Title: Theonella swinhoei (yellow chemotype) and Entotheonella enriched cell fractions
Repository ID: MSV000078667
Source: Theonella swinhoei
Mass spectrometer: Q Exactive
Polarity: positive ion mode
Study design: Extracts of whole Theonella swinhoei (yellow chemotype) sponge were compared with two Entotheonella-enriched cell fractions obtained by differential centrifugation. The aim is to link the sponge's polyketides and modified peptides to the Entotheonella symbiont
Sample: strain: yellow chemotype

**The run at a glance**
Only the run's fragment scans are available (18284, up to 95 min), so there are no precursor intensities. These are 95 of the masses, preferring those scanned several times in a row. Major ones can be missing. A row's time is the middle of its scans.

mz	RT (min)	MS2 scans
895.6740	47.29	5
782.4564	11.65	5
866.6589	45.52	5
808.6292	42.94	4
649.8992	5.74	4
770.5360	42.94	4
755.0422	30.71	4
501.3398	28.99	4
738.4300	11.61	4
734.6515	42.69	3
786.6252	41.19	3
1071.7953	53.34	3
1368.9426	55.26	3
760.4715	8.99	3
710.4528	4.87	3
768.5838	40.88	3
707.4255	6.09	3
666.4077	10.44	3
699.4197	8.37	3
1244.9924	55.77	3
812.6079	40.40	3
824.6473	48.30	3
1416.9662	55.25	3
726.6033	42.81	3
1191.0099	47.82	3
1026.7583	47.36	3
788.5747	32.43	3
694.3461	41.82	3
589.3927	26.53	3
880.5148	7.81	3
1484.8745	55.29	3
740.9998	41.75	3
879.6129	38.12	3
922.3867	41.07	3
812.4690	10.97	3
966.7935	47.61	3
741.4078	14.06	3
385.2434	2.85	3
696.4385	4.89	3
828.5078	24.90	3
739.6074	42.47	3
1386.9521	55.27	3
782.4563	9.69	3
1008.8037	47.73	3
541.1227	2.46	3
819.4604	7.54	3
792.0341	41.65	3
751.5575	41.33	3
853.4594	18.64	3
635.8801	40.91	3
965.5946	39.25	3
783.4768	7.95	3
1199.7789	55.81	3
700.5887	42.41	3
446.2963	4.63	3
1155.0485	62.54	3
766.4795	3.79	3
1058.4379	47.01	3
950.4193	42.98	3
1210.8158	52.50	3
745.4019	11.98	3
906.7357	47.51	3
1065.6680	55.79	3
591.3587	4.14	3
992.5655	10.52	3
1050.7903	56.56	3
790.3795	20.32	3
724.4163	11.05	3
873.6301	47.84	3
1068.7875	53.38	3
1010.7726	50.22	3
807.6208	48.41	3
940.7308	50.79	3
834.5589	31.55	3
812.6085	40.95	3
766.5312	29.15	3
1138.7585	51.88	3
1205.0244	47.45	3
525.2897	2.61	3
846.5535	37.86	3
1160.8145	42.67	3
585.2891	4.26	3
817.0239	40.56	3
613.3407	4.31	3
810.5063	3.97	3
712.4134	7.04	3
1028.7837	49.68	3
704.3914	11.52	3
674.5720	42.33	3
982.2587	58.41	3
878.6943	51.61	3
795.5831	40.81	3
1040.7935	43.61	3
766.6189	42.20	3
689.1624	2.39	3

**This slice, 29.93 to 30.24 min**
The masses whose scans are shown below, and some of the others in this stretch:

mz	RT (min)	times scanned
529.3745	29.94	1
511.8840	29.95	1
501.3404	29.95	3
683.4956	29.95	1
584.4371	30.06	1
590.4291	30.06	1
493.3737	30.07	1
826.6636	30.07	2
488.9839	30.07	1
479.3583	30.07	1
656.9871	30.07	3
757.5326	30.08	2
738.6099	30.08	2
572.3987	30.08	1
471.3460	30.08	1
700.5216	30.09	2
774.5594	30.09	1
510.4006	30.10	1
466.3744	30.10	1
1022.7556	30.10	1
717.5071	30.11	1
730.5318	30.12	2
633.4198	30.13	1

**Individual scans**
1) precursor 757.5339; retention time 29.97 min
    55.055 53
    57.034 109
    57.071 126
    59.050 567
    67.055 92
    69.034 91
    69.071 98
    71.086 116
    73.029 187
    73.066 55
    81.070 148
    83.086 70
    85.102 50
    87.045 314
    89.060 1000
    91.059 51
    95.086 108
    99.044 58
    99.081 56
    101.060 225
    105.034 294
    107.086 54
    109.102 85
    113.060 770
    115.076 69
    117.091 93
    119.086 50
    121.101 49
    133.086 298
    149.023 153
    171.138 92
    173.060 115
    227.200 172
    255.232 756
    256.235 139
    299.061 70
Fragments with one fitting formula: 89.060 C4H9O2+, 87.045 C4H7O2+, 81.070 C6H9+, 73.029 C3H5O2+, 59.050 C3H7O+. Often a marker: 89.060 (polyethylene glycol unit); isomers are possible. Ranked ion formulas (unconfirmed): C42H78O9P+, score 0.15.

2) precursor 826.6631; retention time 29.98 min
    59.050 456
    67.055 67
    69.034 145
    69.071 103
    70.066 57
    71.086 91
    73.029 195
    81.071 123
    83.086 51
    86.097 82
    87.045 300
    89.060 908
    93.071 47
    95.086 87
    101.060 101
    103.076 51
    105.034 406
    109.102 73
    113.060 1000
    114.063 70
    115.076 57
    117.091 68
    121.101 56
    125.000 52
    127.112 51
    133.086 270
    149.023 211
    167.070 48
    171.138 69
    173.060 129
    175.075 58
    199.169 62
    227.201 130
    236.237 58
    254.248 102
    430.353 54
Fragments with one fitting formula: 89.060 C4H9O2+, 87.045 C4H7O2+, 81.071 C6H9+, 73.029 C3H5O2+, 59.050 C3H7O+. Often a marker: 89.060 (polyethylene glycol unit); isomers are possible.

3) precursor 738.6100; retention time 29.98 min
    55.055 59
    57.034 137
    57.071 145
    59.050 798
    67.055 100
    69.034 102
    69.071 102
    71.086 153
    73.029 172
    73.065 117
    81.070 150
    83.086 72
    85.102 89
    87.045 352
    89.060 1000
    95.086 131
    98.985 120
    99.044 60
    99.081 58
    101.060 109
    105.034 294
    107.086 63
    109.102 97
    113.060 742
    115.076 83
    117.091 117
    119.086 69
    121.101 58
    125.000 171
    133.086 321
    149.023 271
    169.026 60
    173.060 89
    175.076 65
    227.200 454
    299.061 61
Fragments with one fitting formula: 89.060 C4H9O2+, 87.045 C4H7O2+, 73.029 C3H5O2+, 71.086 C5H11+, 59.050 C3H7O+. Often a marker: 89.060 (polyethylene glycol unit); isomers are possible.

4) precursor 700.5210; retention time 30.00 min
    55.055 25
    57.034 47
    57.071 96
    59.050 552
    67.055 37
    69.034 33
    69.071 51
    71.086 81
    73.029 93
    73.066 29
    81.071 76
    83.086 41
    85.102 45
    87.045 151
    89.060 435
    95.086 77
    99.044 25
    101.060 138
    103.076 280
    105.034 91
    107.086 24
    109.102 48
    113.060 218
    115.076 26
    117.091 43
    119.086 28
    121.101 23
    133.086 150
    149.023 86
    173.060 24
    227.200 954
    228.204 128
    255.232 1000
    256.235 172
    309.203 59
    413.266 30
Ion formula probably C35H74NO12+. Confidence 0.68.
Ranked candidates for C35H70O12 [M+NH4]+:
  0.29 CCCCCCCCCCCCCC(=O)OCCOCCOCCOCCOCCOCCOCCOCCOCCOCCOC
  0.71 not listed

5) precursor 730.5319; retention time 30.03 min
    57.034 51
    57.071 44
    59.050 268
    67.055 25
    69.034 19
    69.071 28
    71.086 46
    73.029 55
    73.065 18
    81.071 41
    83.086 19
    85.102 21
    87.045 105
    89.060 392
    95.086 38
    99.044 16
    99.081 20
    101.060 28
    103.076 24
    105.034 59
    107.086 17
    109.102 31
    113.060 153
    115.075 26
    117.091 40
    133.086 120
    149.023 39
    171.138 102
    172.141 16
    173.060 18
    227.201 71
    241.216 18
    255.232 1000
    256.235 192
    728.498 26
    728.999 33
[M+NH4]+ of C36H72O13; a weak lead is CCCCCCCCCCCCCC(=O)OCCOCCOCCOCCOCCOCCOCCOCCOCCOCCOCCO or something close to it. Confidence 0.55.

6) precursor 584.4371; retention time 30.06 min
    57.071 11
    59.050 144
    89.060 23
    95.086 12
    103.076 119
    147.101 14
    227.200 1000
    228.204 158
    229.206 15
[M+NH4]+ of C29H58O10; probably CCCCCCCCCCCC(=O)OCCOCCOCCOCCOCCOCCOCCOCCOC or a near isomer. Confidence 0.73. Likely class: Fatty Acyls.

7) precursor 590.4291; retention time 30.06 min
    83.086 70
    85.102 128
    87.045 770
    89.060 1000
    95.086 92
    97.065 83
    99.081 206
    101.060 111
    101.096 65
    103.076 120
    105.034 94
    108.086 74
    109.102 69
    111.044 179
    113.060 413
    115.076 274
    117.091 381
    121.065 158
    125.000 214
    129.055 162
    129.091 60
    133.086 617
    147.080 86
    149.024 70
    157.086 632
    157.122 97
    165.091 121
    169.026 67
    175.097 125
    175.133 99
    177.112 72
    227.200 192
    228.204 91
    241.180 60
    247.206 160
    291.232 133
Fragments with one fitting formula: 95.086 C7H11+, 89.060 C4H9O2+, 87.045 C4H7O2+, 85.102 C6H13+, 83.086 C6H11+. Often a marker: 89.060 (polyethylene glycol unit); isomers are possible. Ranked ion formulas (unconfirmed): C31H60NO9+, score 0.14.

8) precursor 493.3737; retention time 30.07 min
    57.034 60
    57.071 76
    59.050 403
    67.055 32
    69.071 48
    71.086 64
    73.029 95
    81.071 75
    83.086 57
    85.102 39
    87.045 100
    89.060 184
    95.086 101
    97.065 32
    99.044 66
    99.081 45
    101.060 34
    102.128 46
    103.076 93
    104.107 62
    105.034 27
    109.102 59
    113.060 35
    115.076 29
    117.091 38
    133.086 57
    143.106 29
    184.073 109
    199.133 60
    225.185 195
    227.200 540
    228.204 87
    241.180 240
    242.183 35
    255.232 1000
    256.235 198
Ion formula probably C26H53O8+. Another ion of the same compound would help confirm this. Confidence 0.77.

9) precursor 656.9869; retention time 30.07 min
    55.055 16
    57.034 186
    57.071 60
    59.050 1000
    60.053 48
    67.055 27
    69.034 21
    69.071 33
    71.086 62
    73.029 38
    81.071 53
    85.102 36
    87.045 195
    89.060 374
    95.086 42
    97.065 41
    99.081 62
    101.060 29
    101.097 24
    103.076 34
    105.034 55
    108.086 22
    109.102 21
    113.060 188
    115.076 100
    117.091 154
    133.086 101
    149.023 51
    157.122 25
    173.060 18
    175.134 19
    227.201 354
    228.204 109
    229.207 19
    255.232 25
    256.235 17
Fragments with one fitting formula: 89.060 C4H9O2+, 87.045 C4H7O2+, 71.086 C5H11+, 59.050 C3H7O+, 57.034 C3H5O+. Often a marker: 89.060 (polyethylene glycol unit); isomers are possible.

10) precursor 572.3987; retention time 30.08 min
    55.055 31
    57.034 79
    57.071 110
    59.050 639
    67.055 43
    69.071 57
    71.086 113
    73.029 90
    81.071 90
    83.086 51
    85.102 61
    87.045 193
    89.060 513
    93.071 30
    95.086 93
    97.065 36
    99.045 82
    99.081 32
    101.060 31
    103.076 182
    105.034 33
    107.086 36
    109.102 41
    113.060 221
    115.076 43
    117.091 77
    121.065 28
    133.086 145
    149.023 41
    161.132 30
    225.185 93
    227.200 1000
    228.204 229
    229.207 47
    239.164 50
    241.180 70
Fragments with one fitting formula: 89.060 C4H9O2+, 87.045 C4H7O2+, 71.086 C5H11+, 59.050 C3H7O+, 57.071 C4H9+. Often a marker: 89.060 (polyethylene glycol unit); isomers are possible.

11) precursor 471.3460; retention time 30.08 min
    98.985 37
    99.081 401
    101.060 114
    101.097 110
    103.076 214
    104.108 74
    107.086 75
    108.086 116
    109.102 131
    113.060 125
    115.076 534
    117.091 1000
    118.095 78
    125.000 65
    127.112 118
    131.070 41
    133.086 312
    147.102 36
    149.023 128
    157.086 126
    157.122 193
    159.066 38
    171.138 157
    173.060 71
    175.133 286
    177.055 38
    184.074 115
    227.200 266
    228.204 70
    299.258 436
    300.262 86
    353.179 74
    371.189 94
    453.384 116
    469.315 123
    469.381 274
The ion is C30H47O4+. Confidence 0.99.

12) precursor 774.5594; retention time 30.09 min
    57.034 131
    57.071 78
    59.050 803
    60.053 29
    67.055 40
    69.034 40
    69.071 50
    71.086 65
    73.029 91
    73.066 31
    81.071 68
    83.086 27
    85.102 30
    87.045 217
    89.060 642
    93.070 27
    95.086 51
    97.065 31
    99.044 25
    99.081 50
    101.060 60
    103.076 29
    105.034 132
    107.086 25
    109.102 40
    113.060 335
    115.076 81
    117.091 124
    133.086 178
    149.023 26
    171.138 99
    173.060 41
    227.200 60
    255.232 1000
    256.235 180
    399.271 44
C38H80NO14+; most likely C38H76O14 as [M+NH4]+. No structure assigned. Confidence 0.94.
Ranked candidates for C38H76O14 [M+NH4]+:
  0.46 CCCCCCCCCCCCCC(=O)OCCOCCOCCOCCOCCOCCOCCOCCOCCOCCOCCOCCO
  0.54 not listed

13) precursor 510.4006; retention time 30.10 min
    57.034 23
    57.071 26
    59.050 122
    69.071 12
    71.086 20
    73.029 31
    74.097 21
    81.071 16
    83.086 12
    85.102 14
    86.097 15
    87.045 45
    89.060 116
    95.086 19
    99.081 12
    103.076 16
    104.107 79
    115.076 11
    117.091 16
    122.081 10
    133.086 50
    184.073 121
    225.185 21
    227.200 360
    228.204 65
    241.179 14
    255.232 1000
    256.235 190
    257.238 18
[M+NH4]+ of C26H52O8; a weak lead is CCCCCCCCCCCCCC(=O)OCCOCCOCCOCCOCCOCCO or something close to it. Confidence 0.64.

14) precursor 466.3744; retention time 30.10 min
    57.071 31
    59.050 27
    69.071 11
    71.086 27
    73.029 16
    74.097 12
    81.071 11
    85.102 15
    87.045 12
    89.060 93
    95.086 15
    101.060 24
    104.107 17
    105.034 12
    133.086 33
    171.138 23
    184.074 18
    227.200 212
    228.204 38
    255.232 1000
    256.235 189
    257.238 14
[M+NH4]+ of C24H48O7; a weak lead is CCCCCCCCCCCCCC(=O)OCCOCCOCCOCCOCCO or something close to it. Confidence 0.62.

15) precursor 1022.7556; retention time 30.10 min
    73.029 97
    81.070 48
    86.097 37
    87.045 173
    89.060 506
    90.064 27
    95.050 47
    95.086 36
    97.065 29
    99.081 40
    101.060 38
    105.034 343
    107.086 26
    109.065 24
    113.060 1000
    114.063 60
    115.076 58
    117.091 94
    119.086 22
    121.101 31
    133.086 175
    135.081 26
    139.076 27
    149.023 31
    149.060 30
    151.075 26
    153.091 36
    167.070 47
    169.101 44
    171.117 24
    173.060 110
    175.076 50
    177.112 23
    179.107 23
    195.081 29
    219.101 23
Ion formula probably C51H108NO18+. This spectrum alone may not be enough to confirm it. Confidence 0.60.

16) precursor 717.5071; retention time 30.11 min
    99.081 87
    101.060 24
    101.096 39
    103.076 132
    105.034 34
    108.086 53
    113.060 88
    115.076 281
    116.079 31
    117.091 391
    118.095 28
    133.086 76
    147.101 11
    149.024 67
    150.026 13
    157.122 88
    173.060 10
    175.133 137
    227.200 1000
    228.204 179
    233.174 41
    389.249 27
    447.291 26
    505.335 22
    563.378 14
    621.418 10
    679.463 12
Ranked ion formulas (unconfirmed): C39H74O9P+, score 0.19.

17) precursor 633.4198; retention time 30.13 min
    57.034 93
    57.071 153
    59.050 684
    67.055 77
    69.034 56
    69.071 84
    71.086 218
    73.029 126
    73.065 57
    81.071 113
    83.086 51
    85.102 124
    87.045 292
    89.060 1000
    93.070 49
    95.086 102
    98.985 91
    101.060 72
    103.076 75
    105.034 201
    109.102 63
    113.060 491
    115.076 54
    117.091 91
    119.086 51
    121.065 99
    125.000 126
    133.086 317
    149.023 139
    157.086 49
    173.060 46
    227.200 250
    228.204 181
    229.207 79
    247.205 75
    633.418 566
Ion formula probably C31H62NaO11+. Another ion of the same compound would help confirm this. Confidence 0.62.

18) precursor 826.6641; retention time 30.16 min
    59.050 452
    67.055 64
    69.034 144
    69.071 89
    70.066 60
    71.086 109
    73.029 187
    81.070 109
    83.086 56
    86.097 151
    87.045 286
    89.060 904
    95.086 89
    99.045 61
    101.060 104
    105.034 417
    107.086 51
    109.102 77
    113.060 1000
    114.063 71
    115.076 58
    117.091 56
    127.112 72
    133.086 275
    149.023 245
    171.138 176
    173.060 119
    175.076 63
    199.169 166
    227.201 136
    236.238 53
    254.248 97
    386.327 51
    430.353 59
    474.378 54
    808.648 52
Fragments with one fitting formula: 89.060 C4H9O2+, 87.045 C4H7O2+, 86.097 C5H12N+, 73.029 C3H5O2+, 59.050 C3H7O+. Often a marker: 89.060 (polyethylene glycol unit), 86.097 (leucine or isoleucine immonium); isomers are possible.

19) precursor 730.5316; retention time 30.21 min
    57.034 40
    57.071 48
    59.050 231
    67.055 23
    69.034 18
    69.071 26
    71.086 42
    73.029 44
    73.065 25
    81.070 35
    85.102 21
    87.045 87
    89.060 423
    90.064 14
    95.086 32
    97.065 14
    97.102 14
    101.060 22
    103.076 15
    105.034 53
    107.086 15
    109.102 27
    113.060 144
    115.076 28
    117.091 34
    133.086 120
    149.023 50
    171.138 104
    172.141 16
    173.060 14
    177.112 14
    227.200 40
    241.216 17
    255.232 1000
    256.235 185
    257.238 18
[M+NH4]+ of C36H72O13; a weak lead is CCCCCCCCCCCCCC(=O)OCCOCCOCCOCCOCCOCCOCCOCCOCCOCCOCCO or something close to it. Confidence 0.52. Likely class: Fatty Acyls.
Ranked candidates for C36H72O13 [M+NH4]+:
  0.41 CCCCCCCCCCCCCC(=O)OCCOCCOCCOCCOCCOCCOCCOCCOCCOCCOCCO
  0.59 not listed

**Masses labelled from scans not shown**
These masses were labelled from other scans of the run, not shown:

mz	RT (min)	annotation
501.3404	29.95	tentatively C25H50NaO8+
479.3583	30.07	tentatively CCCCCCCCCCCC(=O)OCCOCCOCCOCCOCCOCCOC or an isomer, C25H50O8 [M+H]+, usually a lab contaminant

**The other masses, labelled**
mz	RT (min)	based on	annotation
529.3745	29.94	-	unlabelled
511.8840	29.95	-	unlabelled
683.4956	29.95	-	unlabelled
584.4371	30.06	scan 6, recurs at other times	likely CCCCCCCCCCCC(=O)OCCOCCOCCOCCOCCOCCOCCOCCOC or an isomer, C29H58O10 [M+NH4]+, usually a lab contaminant (perhaps background, or a peak's tail)
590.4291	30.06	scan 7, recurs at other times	unlabelled (perhaps background, or a peak's tail)
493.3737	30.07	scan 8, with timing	probably [M+H]+ of the molecule that gives 510.4006 (tentatively CCCCCCCCCCCCCC(=O)OCCOCCOCCOCCOCCOCCO or an isomer), usually a lab contaminant
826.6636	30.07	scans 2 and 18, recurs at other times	unlabelled (perhaps background, or a peak's tail)
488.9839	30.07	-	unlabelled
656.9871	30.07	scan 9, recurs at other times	unlabelled (perhaps background, or a peak's tail)
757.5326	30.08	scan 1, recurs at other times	unlabelled (perhaps background, or a peak's tail)
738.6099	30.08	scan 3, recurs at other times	unlabelled (perhaps background, or a peak's tail)
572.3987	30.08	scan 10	unlabelled
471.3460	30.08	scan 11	C30H47O4+
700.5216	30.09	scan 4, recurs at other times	tentatively C35H74NO12+ (perhaps background, or a peak's tail)
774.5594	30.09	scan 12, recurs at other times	probably C38H76O14 [M+NH4]+ (perhaps background, or a peak's tail)
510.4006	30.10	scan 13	tentatively CCCCCCCCCCCCCC(=O)OCCOCCOCCOCCOCCOCCO or an isomer, C26H52O8 [M+NH4]+, usually a lab contaminant
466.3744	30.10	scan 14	tentatively CCCCCCCCCCCCCC(=O)OCCOCCOCCOCCOCCO or an isomer, C24H48O7 [M+NH4]+, usually a lab contaminant
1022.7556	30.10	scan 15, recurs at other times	tentatively C51H108NO18+ (perhaps background, or a peak's tail)
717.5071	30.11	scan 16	unlabelled
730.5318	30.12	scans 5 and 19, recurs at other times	tentatively CCCCCCCCCCCCCC(=O)OCCOCCOCCOCCOCCOCCOCCOCCOCCOCCOCCO or an isomer, C36H72O13 [M+NH4]+, usually a lab contaminant (perhaps background, or a peak's tail)
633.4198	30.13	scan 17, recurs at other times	tentatively C31H62NaO11+ (perhaps background, or a peak's tail)

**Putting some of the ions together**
- At 30.10 min, 2 masses probably come from one molecule, tentatively CCCCCCCCCCCCCC(=O)OCCOCCOCCOCCOCCOCCO or an isomer (C26H52O8), usually a lab contaminant: 510.4006 [M+NH4]+ and 493.3737 [M+H]+.